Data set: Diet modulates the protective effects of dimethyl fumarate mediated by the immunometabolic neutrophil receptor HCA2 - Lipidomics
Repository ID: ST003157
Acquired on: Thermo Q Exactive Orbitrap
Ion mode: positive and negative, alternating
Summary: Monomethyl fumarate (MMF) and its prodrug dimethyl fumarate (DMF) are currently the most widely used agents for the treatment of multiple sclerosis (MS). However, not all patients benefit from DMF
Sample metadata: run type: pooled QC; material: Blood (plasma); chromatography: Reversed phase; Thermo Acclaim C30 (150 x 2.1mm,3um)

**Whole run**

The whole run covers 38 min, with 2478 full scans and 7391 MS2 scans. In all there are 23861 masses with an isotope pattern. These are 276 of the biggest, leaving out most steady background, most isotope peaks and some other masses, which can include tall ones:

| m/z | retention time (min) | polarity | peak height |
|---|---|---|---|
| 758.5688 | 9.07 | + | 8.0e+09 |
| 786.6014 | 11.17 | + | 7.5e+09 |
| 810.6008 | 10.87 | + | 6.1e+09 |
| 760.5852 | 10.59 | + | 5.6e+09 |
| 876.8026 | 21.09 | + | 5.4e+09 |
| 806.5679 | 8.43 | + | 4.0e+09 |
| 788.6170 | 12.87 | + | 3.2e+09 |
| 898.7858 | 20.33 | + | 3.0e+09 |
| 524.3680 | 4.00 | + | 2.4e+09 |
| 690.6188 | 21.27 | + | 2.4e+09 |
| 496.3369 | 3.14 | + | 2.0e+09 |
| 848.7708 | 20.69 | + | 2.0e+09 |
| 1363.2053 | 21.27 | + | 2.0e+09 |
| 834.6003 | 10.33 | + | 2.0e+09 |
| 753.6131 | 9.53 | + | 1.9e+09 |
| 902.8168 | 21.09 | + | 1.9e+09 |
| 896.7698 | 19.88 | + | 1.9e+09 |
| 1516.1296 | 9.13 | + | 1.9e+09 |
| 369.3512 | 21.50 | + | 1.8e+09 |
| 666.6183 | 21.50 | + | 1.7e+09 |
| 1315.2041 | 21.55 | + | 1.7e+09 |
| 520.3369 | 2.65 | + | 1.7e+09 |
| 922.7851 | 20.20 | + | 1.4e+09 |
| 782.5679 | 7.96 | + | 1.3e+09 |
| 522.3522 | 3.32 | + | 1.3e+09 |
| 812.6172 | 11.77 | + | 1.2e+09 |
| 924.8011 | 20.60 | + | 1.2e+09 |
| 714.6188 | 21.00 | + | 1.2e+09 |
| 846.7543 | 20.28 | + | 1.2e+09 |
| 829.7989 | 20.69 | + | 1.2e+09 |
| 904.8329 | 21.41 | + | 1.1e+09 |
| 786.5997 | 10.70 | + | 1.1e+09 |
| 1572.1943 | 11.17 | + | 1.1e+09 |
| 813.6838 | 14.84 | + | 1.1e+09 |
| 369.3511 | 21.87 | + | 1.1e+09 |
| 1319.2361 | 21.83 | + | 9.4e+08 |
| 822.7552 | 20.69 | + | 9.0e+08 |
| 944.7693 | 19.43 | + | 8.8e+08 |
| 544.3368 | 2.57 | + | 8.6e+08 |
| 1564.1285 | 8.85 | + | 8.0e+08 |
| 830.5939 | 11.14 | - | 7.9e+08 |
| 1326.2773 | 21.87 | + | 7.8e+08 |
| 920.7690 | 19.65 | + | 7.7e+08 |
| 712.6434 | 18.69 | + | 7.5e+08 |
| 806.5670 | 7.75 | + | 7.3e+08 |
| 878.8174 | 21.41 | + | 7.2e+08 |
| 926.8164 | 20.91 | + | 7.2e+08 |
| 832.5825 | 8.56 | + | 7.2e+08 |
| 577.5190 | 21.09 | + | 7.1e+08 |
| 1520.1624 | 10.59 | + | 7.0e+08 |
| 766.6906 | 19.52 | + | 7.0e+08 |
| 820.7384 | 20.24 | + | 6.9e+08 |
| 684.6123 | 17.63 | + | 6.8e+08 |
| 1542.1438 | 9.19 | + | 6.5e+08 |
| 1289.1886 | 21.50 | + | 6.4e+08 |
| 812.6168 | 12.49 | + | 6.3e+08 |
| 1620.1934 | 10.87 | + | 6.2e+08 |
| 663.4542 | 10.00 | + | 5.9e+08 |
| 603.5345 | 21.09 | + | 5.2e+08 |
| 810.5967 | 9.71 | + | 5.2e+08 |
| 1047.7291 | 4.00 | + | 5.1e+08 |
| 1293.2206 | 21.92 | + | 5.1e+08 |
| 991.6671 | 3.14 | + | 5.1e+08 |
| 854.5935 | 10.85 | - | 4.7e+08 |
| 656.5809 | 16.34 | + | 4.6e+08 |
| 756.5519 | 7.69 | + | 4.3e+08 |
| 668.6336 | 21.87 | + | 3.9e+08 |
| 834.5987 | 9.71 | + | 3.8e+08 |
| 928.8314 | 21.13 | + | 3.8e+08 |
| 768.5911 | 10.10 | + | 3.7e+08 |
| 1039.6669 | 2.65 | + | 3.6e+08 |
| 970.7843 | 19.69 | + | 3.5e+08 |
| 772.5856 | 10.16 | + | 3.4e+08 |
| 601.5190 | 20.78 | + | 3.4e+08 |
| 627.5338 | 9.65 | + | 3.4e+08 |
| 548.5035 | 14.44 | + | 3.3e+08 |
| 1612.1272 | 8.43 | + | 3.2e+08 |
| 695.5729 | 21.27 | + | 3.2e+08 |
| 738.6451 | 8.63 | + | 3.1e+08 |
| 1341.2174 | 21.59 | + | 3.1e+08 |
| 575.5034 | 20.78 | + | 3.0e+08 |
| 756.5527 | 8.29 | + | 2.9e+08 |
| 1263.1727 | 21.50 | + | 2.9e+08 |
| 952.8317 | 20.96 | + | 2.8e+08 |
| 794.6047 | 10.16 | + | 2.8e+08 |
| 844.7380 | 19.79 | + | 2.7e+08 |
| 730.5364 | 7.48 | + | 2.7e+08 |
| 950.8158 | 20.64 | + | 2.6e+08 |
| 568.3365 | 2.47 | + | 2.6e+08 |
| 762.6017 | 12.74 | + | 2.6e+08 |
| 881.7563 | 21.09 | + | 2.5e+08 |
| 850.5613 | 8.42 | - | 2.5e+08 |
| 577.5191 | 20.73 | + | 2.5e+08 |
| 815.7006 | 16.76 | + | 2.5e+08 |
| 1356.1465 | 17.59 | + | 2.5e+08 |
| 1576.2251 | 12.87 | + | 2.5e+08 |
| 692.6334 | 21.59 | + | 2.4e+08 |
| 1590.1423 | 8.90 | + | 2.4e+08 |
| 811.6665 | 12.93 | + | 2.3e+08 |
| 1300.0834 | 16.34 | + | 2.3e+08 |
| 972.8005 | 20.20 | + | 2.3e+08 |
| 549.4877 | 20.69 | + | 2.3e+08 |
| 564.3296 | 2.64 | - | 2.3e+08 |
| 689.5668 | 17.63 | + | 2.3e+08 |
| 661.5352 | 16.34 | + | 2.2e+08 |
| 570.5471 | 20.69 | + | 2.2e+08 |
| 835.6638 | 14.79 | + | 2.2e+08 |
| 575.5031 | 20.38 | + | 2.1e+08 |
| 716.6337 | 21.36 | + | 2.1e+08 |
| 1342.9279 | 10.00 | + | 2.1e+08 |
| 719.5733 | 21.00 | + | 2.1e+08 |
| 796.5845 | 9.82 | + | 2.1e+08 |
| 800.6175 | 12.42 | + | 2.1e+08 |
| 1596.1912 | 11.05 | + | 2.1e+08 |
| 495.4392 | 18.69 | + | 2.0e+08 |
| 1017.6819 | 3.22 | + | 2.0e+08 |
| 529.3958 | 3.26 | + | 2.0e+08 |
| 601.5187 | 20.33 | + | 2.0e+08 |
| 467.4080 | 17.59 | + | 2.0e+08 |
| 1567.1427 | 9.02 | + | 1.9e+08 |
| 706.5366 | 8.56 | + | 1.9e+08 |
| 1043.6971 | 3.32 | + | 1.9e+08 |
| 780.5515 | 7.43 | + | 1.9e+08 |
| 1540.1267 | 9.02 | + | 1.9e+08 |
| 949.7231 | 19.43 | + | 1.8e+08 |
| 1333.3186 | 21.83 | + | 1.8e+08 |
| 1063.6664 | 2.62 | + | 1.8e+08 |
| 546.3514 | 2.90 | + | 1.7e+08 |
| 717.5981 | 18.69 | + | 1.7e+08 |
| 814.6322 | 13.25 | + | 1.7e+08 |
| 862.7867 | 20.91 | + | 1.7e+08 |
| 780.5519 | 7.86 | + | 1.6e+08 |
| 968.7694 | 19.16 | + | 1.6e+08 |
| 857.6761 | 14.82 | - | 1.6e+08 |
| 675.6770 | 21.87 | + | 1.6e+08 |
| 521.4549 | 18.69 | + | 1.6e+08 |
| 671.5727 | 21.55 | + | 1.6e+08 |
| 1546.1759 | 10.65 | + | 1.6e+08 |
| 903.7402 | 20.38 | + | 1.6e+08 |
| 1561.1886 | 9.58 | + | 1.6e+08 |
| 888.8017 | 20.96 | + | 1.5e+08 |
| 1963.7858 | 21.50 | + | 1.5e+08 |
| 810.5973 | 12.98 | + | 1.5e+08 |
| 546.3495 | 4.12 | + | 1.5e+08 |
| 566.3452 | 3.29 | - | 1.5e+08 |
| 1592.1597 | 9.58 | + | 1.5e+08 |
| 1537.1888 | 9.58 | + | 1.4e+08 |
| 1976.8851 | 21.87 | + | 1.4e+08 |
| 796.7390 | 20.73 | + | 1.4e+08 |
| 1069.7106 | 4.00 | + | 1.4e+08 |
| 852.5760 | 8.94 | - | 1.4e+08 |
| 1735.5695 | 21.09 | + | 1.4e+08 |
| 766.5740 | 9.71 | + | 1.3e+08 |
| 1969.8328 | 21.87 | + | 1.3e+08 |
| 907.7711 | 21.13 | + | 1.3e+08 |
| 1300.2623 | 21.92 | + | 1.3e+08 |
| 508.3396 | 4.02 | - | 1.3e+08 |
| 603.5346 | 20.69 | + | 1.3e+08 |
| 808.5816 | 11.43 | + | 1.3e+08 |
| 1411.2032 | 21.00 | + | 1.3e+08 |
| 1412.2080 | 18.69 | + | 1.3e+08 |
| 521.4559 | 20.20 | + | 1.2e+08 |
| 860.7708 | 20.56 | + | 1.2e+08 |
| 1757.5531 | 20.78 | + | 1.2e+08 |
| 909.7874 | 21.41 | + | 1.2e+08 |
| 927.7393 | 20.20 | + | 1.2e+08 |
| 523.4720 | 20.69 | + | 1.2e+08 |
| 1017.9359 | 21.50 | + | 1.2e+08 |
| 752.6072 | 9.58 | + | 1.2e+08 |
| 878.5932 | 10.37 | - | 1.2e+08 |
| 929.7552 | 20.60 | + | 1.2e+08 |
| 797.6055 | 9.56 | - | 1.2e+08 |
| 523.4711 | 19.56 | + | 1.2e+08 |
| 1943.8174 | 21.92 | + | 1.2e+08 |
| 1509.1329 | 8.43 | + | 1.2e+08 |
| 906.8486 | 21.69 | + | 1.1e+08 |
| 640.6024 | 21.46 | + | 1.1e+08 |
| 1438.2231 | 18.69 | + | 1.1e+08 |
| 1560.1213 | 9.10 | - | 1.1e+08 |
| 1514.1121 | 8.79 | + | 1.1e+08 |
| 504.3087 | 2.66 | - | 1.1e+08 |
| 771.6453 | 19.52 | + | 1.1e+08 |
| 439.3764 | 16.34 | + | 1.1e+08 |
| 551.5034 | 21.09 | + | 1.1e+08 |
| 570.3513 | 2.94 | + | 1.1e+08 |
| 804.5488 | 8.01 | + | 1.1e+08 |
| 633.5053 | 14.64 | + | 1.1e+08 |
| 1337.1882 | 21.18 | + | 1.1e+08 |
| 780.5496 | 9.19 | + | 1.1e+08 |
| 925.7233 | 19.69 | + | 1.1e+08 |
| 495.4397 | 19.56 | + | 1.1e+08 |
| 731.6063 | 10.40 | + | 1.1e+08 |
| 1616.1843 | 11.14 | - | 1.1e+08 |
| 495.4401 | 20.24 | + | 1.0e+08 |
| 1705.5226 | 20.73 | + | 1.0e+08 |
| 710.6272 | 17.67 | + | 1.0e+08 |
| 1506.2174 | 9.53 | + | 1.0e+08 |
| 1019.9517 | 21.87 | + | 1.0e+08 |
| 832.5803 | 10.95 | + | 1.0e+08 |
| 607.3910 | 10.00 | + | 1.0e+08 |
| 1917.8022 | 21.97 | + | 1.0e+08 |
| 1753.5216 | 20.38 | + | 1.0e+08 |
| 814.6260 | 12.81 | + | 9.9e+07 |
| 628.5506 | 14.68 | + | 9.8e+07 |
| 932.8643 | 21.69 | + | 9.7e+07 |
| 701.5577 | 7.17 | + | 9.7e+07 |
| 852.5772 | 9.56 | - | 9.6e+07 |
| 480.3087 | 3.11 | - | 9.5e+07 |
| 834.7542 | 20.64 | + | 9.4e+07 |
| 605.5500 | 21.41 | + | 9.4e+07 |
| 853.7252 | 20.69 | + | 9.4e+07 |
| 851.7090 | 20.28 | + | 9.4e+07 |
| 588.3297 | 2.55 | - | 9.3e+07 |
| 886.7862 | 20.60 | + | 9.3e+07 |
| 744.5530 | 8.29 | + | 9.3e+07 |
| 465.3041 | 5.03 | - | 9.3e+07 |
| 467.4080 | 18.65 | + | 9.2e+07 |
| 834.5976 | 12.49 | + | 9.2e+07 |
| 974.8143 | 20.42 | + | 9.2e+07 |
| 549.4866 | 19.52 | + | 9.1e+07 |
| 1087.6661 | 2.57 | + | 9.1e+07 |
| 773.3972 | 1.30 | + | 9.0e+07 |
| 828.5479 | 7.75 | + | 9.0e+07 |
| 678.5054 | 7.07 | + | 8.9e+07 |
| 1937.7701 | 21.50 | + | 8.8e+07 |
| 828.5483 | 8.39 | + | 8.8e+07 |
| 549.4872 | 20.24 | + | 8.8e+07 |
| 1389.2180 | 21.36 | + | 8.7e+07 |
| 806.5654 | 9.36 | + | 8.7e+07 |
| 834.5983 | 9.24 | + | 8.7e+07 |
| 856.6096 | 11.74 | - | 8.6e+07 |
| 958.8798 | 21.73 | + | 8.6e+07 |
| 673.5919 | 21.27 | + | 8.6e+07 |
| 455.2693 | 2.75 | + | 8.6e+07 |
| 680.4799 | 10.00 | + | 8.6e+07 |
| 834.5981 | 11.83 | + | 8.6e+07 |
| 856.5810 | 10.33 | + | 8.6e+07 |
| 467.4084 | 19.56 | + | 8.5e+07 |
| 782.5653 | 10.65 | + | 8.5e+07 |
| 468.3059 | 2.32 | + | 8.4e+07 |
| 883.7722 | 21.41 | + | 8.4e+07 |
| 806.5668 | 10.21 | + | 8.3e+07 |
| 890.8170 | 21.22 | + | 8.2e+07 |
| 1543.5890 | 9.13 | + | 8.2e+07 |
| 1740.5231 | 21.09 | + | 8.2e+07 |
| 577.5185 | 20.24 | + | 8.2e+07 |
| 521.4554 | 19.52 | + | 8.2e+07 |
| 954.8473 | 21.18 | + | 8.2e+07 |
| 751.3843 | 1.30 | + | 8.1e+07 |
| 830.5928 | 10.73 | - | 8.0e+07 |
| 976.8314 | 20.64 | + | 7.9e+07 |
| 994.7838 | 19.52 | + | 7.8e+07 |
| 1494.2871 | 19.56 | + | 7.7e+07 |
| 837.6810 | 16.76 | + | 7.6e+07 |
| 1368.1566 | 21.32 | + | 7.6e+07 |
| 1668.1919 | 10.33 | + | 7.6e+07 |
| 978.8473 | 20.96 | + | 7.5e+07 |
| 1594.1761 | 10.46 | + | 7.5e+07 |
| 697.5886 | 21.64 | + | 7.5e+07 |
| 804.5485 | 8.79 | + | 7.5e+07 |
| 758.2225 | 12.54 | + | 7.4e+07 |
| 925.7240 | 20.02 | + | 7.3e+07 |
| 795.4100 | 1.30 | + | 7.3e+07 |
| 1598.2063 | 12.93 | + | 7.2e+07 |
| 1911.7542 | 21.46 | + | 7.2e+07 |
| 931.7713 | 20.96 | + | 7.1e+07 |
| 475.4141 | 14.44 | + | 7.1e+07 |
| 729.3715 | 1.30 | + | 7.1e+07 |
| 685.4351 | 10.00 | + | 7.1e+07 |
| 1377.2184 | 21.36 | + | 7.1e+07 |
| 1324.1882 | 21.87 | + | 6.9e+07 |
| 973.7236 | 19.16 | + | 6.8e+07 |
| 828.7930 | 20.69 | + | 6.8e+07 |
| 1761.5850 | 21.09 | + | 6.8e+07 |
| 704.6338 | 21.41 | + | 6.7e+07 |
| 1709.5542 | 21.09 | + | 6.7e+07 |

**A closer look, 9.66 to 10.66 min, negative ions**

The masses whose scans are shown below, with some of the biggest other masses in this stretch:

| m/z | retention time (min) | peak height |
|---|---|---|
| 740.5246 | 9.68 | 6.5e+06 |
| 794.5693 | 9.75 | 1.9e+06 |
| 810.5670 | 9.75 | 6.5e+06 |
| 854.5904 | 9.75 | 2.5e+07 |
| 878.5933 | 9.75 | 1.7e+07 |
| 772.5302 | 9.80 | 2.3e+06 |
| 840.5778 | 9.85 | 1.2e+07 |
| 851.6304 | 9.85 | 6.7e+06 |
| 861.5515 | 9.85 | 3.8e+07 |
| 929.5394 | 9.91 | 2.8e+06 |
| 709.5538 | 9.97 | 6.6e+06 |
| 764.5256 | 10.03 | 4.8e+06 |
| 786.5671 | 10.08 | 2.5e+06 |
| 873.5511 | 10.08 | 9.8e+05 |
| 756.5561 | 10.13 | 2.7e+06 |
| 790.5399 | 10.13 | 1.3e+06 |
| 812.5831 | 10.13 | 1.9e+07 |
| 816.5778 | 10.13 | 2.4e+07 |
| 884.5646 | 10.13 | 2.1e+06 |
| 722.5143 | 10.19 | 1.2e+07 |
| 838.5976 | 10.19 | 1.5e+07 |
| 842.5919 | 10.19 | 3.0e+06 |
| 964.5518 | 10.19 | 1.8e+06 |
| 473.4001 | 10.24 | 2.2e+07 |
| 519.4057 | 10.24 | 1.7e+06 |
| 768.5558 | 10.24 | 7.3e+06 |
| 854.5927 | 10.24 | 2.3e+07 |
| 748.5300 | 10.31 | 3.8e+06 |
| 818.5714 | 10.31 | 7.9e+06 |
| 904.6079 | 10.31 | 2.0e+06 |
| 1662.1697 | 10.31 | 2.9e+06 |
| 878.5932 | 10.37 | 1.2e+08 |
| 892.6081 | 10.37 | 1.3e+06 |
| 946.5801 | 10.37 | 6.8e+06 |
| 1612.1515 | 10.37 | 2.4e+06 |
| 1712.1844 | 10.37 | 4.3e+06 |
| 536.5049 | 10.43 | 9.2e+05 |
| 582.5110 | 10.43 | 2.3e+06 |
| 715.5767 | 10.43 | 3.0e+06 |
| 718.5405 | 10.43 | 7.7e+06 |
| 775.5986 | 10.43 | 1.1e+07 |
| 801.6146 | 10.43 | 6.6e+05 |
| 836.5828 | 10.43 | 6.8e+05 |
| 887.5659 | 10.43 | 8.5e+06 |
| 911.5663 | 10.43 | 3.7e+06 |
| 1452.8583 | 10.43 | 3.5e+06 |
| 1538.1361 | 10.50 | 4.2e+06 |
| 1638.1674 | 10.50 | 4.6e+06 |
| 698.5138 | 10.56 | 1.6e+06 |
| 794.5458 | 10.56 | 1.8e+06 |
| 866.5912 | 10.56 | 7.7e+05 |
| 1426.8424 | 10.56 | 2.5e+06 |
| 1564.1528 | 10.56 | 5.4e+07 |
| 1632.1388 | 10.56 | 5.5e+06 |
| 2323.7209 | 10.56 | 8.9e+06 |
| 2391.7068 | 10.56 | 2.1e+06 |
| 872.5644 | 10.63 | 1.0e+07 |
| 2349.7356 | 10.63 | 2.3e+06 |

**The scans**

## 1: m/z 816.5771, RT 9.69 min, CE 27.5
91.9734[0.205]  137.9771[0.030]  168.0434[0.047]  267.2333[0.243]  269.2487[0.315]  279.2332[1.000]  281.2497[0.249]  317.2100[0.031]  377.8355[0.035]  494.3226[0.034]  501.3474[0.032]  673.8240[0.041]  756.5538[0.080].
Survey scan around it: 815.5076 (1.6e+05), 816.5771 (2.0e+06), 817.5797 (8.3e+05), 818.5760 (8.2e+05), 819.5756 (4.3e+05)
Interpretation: [M+HCOO]- of PC 35:2, C43H82NO8P (rule-based lipid annotation). Only the total of carbons and double bonds is known.
Fragment ions:
168.0434 C4H11NO4P-
267.2333 C17H31O2-
269.2487 C17H33O2-
279.2332 C18H31O2-
281.2497 C18H33O2-
756.5538 C42H79NO8P- (loss of C2H4O2)

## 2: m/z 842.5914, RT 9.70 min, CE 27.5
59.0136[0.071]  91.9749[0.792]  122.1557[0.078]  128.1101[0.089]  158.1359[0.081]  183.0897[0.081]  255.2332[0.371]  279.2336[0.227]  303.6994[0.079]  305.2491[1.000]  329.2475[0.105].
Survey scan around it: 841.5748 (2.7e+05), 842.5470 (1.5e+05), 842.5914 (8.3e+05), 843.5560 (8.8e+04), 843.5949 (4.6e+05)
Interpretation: Composition C46H85NO10P-; not identified further. Class: Glycerophospholipids.
Fragment ions:
59.0136 C2H3O2-
255.2332 C16H31O2-
279.2336 C18H31O2-
305.2491 C20H33O2-
329.2475 C22H33O2-

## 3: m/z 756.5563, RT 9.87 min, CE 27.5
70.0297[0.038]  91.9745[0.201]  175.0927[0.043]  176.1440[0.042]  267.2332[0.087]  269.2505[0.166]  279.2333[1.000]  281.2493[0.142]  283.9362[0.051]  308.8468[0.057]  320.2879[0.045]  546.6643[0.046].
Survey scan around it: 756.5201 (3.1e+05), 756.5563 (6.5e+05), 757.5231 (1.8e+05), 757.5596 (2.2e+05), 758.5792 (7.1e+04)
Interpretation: Composition C42H79NO8P-; not identified further. Class: Glycerophospholipids.
Fragment ions:
176.1440 C12H18N-
267.2332 C17H31O2-
269.2505 C17H33O2-
279.2333 C18H31O2-
281.2493 C18H33O2-

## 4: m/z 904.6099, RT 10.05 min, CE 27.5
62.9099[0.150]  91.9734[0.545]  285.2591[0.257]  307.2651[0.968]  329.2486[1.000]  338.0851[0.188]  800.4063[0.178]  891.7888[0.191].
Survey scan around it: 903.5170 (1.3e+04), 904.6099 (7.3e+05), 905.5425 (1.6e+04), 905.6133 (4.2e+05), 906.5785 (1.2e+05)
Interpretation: Likely formula C50H86NO8P ([M+HCOO]-, ion C51H87NO10P-). Class: Glycerophospholipids.
Fragment ions:
285.2591 C21H33-
307.2651 C20H35O2-
329.2486 C22H33O2-
338.0851 C22H12NO3-

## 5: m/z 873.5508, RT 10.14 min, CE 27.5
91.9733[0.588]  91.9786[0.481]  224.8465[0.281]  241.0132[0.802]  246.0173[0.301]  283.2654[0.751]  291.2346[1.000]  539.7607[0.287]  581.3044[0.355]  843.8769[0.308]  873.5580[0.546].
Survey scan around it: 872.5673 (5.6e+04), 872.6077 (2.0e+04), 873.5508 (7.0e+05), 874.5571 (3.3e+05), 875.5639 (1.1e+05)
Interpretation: Level 3: PI 18:0_19:3 | C46H83O13P | [M-H]-.
Fragment ions:
283.2654 C18H35O2-
291.2346 C19H31O2-
873.5580 C46H82O13P- (precursor)

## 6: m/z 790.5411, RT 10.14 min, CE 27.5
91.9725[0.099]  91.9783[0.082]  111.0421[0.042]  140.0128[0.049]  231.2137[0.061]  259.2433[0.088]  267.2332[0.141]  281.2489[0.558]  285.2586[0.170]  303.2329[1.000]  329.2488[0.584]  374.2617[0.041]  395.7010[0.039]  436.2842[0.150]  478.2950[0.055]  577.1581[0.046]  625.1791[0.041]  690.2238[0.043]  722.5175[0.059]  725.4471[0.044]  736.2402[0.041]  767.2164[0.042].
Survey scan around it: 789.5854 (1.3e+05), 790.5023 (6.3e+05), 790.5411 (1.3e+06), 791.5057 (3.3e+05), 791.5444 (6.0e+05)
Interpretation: Lipid: PE 18:1_22:5 (C45H78NO8P, [M-H]-). Double-bond positions are not determined.
Fragment ions:
140.0128 C2H7NO4P-
231.2137 C17H27-
259.2433 C19H31-
267.2332 C17H31O2-
281.2489 C18H33O2-
285.2586 C21H33-
303.2329 C20H31O2-
329.2488 C22H33O2-
478.2950 C23H45NO7P-
722.5175 C41H73NO7P- (loss of C4H4O)

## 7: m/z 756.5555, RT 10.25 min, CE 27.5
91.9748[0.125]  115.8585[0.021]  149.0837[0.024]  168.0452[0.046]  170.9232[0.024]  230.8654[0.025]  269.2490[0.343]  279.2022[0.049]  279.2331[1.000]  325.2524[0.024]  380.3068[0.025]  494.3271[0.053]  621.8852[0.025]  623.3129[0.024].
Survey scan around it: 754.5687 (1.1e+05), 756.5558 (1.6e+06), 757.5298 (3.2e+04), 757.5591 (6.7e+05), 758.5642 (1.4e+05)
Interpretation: Likely formula C42H80NO8P ([M-H]-, ion C42H79NO8P-). Class: Glycerophospholipids.
Fragment ions:
168.0452 C11H6NO-
269.2490 C17H33O2-
279.2331 C18H31O2-
494.3271 C24H49NO7P-

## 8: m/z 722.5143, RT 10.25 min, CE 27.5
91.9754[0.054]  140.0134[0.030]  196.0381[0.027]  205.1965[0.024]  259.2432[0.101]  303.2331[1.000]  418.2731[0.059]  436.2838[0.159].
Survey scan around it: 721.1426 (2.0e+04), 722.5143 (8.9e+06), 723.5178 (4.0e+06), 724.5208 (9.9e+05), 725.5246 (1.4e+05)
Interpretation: Likely formula C41H74NO7P ([M-H]-, ion C41H73NO7P-). Class: Glycerophospholipids.
Fragment ions:
259.2432 C19H31-
303.2331 C20H31O2-
418.2731 C21H41NO5P-
436.2838 C21H43NO6P-

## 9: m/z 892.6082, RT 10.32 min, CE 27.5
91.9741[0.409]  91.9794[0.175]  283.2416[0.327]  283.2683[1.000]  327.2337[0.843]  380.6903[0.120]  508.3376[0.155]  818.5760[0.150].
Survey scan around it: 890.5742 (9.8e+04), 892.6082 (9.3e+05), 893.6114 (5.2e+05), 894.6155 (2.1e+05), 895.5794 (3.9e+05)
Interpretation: The fragments point to phosphatidylcholine: PC 18:0_22:6, C48H84NO8P, [M+CH3COO]-. Double-bond positions are not determined.

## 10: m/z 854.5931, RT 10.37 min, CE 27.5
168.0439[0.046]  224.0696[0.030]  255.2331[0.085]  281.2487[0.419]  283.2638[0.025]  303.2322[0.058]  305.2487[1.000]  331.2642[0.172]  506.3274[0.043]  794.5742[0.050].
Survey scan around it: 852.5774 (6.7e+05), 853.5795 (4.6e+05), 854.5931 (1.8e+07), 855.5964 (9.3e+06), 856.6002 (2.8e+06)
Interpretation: The fragments point to phosphatidylcholine: PC 18:1_20:3, C46H84NO8P, [M+HCOO]-.
Fragment ions:
168.0439 C4H11NO4P-
255.2331 C16H31O2-
281.2487 C18H33O2-
303.2322 C20H31O2-
305.2487 C20H33O2-
331.2642 C22H35O2-
506.3274 C25H49NO7P-
794.5742 C45H81NO8P- (loss of C2H4O2)

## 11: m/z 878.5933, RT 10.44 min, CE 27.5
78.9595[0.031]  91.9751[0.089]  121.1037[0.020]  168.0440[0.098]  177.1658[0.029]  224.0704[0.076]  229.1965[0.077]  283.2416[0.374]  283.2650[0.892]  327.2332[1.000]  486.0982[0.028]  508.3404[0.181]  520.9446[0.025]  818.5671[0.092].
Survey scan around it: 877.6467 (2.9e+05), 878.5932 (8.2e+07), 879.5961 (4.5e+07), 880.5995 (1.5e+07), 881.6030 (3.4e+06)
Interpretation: Elutes with scan 9, and together they fit one molecule, C48H84NO8P, as [M+CH3COO]- there and [M+HCOO]- here. [M+HCOO]- of PC 18:0_22:6, C48H84NO8P (rule-based lipid annotation).
Fragment ions:
168.0440 C4H11NO4P-
224.0704 C7H15NO5P-
229.1965 C17H25-
283.2416 C21H31-
283.2650 C18H35O2-
508.3404 C25H51NO7P-
818.5671 C47H81NO8P- (loss of C2H4O2)

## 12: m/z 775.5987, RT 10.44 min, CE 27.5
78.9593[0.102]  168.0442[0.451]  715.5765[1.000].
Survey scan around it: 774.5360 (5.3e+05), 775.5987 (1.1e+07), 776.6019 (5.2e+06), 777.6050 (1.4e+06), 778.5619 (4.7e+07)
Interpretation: sphingomyelin; SM 36:1;O2; C41H83N2O6P; [M+HCOO]-.
Fragment ions:
78.9593 O3P-
168.0442 C4H11NO4P-
715.5765 C40H80N2O6P- (loss of C2H4O2)

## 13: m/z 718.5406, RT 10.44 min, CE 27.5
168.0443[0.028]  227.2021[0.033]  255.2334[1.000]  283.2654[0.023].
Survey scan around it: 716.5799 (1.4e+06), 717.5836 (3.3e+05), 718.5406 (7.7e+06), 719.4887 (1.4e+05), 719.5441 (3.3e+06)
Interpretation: Composition C39H77NO8P-; not identified further. Class: Glycerophospholipids.
Fragment ions:
255.2334 C16H31O2-

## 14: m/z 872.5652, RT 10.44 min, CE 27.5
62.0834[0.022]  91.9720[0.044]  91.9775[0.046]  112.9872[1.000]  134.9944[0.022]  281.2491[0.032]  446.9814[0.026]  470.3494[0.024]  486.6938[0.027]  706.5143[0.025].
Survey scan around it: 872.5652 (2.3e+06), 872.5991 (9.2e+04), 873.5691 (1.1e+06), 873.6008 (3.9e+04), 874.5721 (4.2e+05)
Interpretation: Ion formula probably C47H84ClNO9P-. Another ion of the same compound would help confirm this.
Fragment ions:
112.9872 C4HO4-

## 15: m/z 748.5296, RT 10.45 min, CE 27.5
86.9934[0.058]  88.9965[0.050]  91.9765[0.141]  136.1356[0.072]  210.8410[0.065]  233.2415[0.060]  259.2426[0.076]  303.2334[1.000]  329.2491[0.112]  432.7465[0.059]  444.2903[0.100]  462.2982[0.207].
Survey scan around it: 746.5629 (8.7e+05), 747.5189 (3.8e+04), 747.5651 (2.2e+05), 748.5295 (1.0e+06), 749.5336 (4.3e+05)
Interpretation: Likely formula C43H76NO7P ([M-H]-, ion C43H75NO7P-). Class: Glycerophospholipids.
Fragment ions:
259.2426 C19H31-
303.2334 C20H31O2-
329.2491 C22H33O2-
444.2903 C23H43NO5P-
462.2982 C23H45NO6P-

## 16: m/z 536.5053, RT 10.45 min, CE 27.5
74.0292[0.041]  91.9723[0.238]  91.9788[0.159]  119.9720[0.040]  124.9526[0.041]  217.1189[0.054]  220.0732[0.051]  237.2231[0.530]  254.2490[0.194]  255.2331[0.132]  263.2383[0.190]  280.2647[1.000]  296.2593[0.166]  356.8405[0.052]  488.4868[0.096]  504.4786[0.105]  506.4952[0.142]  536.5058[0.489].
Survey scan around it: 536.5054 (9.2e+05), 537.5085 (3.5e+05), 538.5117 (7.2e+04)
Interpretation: Lipid Cer 34:1;O2 (C34H67NO3, [M-H]-), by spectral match. Sum composition; the individual chains are not resolved.
Fragment ions:
237.2231 C16H29O-
254.2490 C16H32NO-
255.2331 C16H31O2-
263.2383 C18H31O-
280.2647 C18H34NO-
296.2593 C18H34NO2-
488.4868 C33H62NO- (loss of CH4O2)
504.4786 C33H62NO2- (loss of CH4O)
506.4952 C33H64NO2- (loss of CH2O)
536.5058 C34H66NO3- (precursor)

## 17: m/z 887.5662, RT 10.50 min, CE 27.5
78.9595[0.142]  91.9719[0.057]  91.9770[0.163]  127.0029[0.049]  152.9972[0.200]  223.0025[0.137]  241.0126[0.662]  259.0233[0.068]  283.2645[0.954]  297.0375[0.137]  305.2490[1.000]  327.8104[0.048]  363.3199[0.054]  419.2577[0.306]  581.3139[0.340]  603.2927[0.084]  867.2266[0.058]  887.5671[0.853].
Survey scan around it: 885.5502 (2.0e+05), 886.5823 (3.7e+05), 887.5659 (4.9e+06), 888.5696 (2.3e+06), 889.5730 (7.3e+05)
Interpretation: PI 18:0_20:3, C47H85O13P, [M-H]-; phosphatidylinositol by its class-specific fragments.
Fragment ions:
78.9595 O3P-
127.0029 C5H3O4-
152.9972 C3H6O5P-
223.0025 C6H8O7P-
241.0126 C6H10O8P-
259.0233 C6H12O9P-
283.2645 C18H35O2-
305.2490 C20H33O2-
581.3139 C27H50O11P-
603.2927 C29H48O11P-
887.5671 C47H84O13P- (precursor)

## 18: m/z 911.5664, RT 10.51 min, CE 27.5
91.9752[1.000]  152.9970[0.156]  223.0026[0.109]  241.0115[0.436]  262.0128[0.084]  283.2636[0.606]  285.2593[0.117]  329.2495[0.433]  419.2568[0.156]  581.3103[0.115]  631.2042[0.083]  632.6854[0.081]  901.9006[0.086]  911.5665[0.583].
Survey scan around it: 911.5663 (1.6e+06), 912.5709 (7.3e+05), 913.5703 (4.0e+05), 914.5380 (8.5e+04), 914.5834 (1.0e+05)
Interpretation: PI 18:0_22:5, C49H85O13P, [M-H]-; phosphatidylinositol by its class-specific fragments.
Fragment ions:
152.9970 C3H6O5P-
241.0115 C6H10O8P-
283.2636 C18H35O2-
285.2593 C21H33-
329.2495 C22H33O2-
419.2568 C21H40O6P-
581.3103 C27H50O11P-
911.5665 C49H84O13P- (precursor)

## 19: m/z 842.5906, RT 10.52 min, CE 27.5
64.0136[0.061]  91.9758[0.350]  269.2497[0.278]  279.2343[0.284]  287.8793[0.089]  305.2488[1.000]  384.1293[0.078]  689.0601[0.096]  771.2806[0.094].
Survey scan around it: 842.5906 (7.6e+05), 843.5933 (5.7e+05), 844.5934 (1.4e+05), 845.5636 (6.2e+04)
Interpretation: Ion formula probably C46H85NO10P-.
Fragment ions:
269.2497 C17H33O2-
279.2343 C18H31O2-
305.2488 C20H33O2-

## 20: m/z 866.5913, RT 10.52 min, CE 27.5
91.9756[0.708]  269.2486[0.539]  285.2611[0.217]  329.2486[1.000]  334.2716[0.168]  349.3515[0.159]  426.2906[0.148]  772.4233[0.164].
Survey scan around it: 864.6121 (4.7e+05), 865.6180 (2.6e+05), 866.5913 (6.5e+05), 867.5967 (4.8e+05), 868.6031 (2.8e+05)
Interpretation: Ion formula probably C48H85NO10P-.
Fragment ions:
269.2486 C17H33O2-
285.2611 C21H33-
329.2486 C22H33O2-
349.3515 C24H45O-

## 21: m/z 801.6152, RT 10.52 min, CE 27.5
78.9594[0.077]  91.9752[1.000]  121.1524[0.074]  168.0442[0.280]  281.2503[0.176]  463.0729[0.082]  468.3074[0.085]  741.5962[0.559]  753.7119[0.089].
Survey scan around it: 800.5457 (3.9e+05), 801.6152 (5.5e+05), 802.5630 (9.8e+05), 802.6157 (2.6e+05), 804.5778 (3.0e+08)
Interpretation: sphingomyelin; SM 38:2;O2; C43H85N2O6P; [M+HCOO]-.
Fragment ions:
78.9594 O3P-
168.0442 C4H11NO4P-
281.2503 C18H33O2-
468.3074 C22H47NO7P-
741.5962 C42H82N2O6P- (loss of C2H4O2)

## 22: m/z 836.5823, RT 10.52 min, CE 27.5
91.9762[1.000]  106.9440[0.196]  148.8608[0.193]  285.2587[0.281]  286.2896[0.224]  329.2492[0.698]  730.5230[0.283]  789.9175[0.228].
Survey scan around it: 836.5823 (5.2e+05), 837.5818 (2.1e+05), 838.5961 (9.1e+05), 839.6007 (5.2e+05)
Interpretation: Likely formula C46H82NO7P ([M+HCOO]-, ion C47H83NO9P-). Class: Glycerophospholipids. A better scan would help confirm this.
Fragment ions:
285.2587 C21H33-
329.2492 C22H33O2-

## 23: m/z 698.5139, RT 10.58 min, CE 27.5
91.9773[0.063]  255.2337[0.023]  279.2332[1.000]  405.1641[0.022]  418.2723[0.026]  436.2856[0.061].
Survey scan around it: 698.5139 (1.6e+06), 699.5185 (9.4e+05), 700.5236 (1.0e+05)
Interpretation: Likely formula C39H74NO7P ([M-H]-, ion C39H73NO7P-). Class: Glycerophospholipids.
Fragment ions:
279.2332 C18H31O2-
436.2856 C21H43NO6P-

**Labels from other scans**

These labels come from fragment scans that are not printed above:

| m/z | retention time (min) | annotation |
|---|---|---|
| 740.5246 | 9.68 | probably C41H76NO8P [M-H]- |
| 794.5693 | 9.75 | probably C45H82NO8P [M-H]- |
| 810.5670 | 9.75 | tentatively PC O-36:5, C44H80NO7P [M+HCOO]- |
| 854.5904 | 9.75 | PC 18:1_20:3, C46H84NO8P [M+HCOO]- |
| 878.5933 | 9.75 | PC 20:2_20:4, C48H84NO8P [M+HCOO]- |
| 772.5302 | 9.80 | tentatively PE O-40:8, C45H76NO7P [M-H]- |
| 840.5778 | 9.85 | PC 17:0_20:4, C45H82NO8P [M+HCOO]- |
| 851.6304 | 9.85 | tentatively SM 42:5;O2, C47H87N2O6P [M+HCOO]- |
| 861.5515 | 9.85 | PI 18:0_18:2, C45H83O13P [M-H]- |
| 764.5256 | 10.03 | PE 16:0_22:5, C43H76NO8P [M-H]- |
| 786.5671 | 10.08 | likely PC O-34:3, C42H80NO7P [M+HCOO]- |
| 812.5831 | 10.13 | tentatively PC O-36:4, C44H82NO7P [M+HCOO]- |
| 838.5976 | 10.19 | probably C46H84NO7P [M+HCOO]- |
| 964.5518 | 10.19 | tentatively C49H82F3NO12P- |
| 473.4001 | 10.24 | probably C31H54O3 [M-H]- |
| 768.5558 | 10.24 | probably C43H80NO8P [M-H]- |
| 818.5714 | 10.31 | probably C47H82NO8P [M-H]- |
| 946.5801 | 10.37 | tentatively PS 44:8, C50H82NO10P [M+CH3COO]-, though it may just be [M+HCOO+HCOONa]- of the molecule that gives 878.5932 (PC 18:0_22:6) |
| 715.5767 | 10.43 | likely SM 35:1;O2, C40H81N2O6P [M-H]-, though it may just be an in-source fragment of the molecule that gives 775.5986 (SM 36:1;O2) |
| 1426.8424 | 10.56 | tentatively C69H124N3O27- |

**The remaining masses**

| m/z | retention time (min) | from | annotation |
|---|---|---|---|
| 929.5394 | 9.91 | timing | probably [M-H+HCOONa]- of the molecule that gives 861.5515 (PI 18:0_18:2) |
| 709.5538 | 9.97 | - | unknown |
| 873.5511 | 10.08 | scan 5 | PI 18:0_19:3, C46H83O13P [M-H]- |
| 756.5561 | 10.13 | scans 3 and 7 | probably C42H80NO8P [M-H]- |
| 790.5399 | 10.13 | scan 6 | PE 18:1_22:5, C45H78NO8P [M-H]- |
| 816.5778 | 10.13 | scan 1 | PC 35:2, C43H82NO8P [M+HCOO]- |
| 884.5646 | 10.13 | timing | probably [M+HCOO+HCOONa]- of the molecule that gives 816.5778 (PC 35:2) |
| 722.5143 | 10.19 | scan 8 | probably C41H74NO7P [M-H]- |
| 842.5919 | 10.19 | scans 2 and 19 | C46H85NO10P- |
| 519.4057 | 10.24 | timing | probably [M+HCOO]- of the molecule that gives 473.4001 (C31H54O3) |
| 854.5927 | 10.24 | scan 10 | PC 18:1_20:3, C46H84NO8P [M+HCOO]- |
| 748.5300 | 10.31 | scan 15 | probably C43H76NO7P [M-H]- |
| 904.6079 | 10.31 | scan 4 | probably C50H86NO8P [M+HCOO]- |
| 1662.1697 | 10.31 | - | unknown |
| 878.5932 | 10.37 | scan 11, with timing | probably [M+HCOO]- of the molecule that gives 892.6081 (PC 18:0_22:6) |
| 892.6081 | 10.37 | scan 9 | PC 18:0_22:6, C48H84NO8P [M+CH3COO]- |
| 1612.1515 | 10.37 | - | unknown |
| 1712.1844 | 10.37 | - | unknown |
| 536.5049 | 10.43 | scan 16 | putatively Cer 34:1;O2, C34H67NO3 [M-H]- |
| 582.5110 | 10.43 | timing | probably [M+HCOO]- of the molecule that gives 536.5049 (putatively Cer 34:1;O2) |
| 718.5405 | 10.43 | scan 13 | C39H77NO8P- |
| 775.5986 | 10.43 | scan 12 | SM 36:1;O2, C41H83N2O6P [M+HCOO]- |
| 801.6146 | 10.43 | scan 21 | SM 38:2;O2, C43H85N2O6P [M+HCOO]- |
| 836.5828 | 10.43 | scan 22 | probably C46H82NO7P [M+HCOO]- |
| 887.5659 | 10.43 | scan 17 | PI 18:0_20:3, C47H85O13P [M-H]- |
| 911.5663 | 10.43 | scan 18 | PI 18:0_22:5, C49H85O13P [M-H]- |
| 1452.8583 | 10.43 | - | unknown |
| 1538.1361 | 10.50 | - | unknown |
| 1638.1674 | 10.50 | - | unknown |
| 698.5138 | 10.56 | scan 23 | probably C39H74NO7P [M-H]- |
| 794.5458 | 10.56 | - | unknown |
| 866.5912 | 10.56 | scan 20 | tentatively C48H85NO10P- |
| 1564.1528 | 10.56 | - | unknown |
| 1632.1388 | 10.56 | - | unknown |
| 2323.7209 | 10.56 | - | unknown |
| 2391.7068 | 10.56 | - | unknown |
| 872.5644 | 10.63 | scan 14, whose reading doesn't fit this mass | unknown |
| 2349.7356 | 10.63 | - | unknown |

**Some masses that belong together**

- At 9.85 min, 2 masses probably come from one molecule, PI 18:0_18:2 (C45H83O13P): 861.5515 [M-H]- and 929.5394 [M-H+HCOONa]-.
- At 10.13 min, 2 masses probably come from one molecule, PC 35:2 (C43H82NO8P): 816.5778 [M+HCOO]- and 884.5646 [M+HCOO+HCOONa]-.
- At 10.24 min, 2 masses probably come from one molecule, C31H54O3: 473.4001 [M-H]- and 519.4057 [M+HCOO]-.
- At 10.37 min, 2 masses probably come from one molecule, PC 18:0_22:6 (C48H84NO8P): 892.6081 [M+CH3COO]- and 878.5932 [M+HCOO]-.
- At 10.43 min, 2 masses probably come from one molecule, putatively Cer 34:1;O2 (C34H67NO3): 536.5049 [M-H]- and 582.5110 [M+HCOO]-.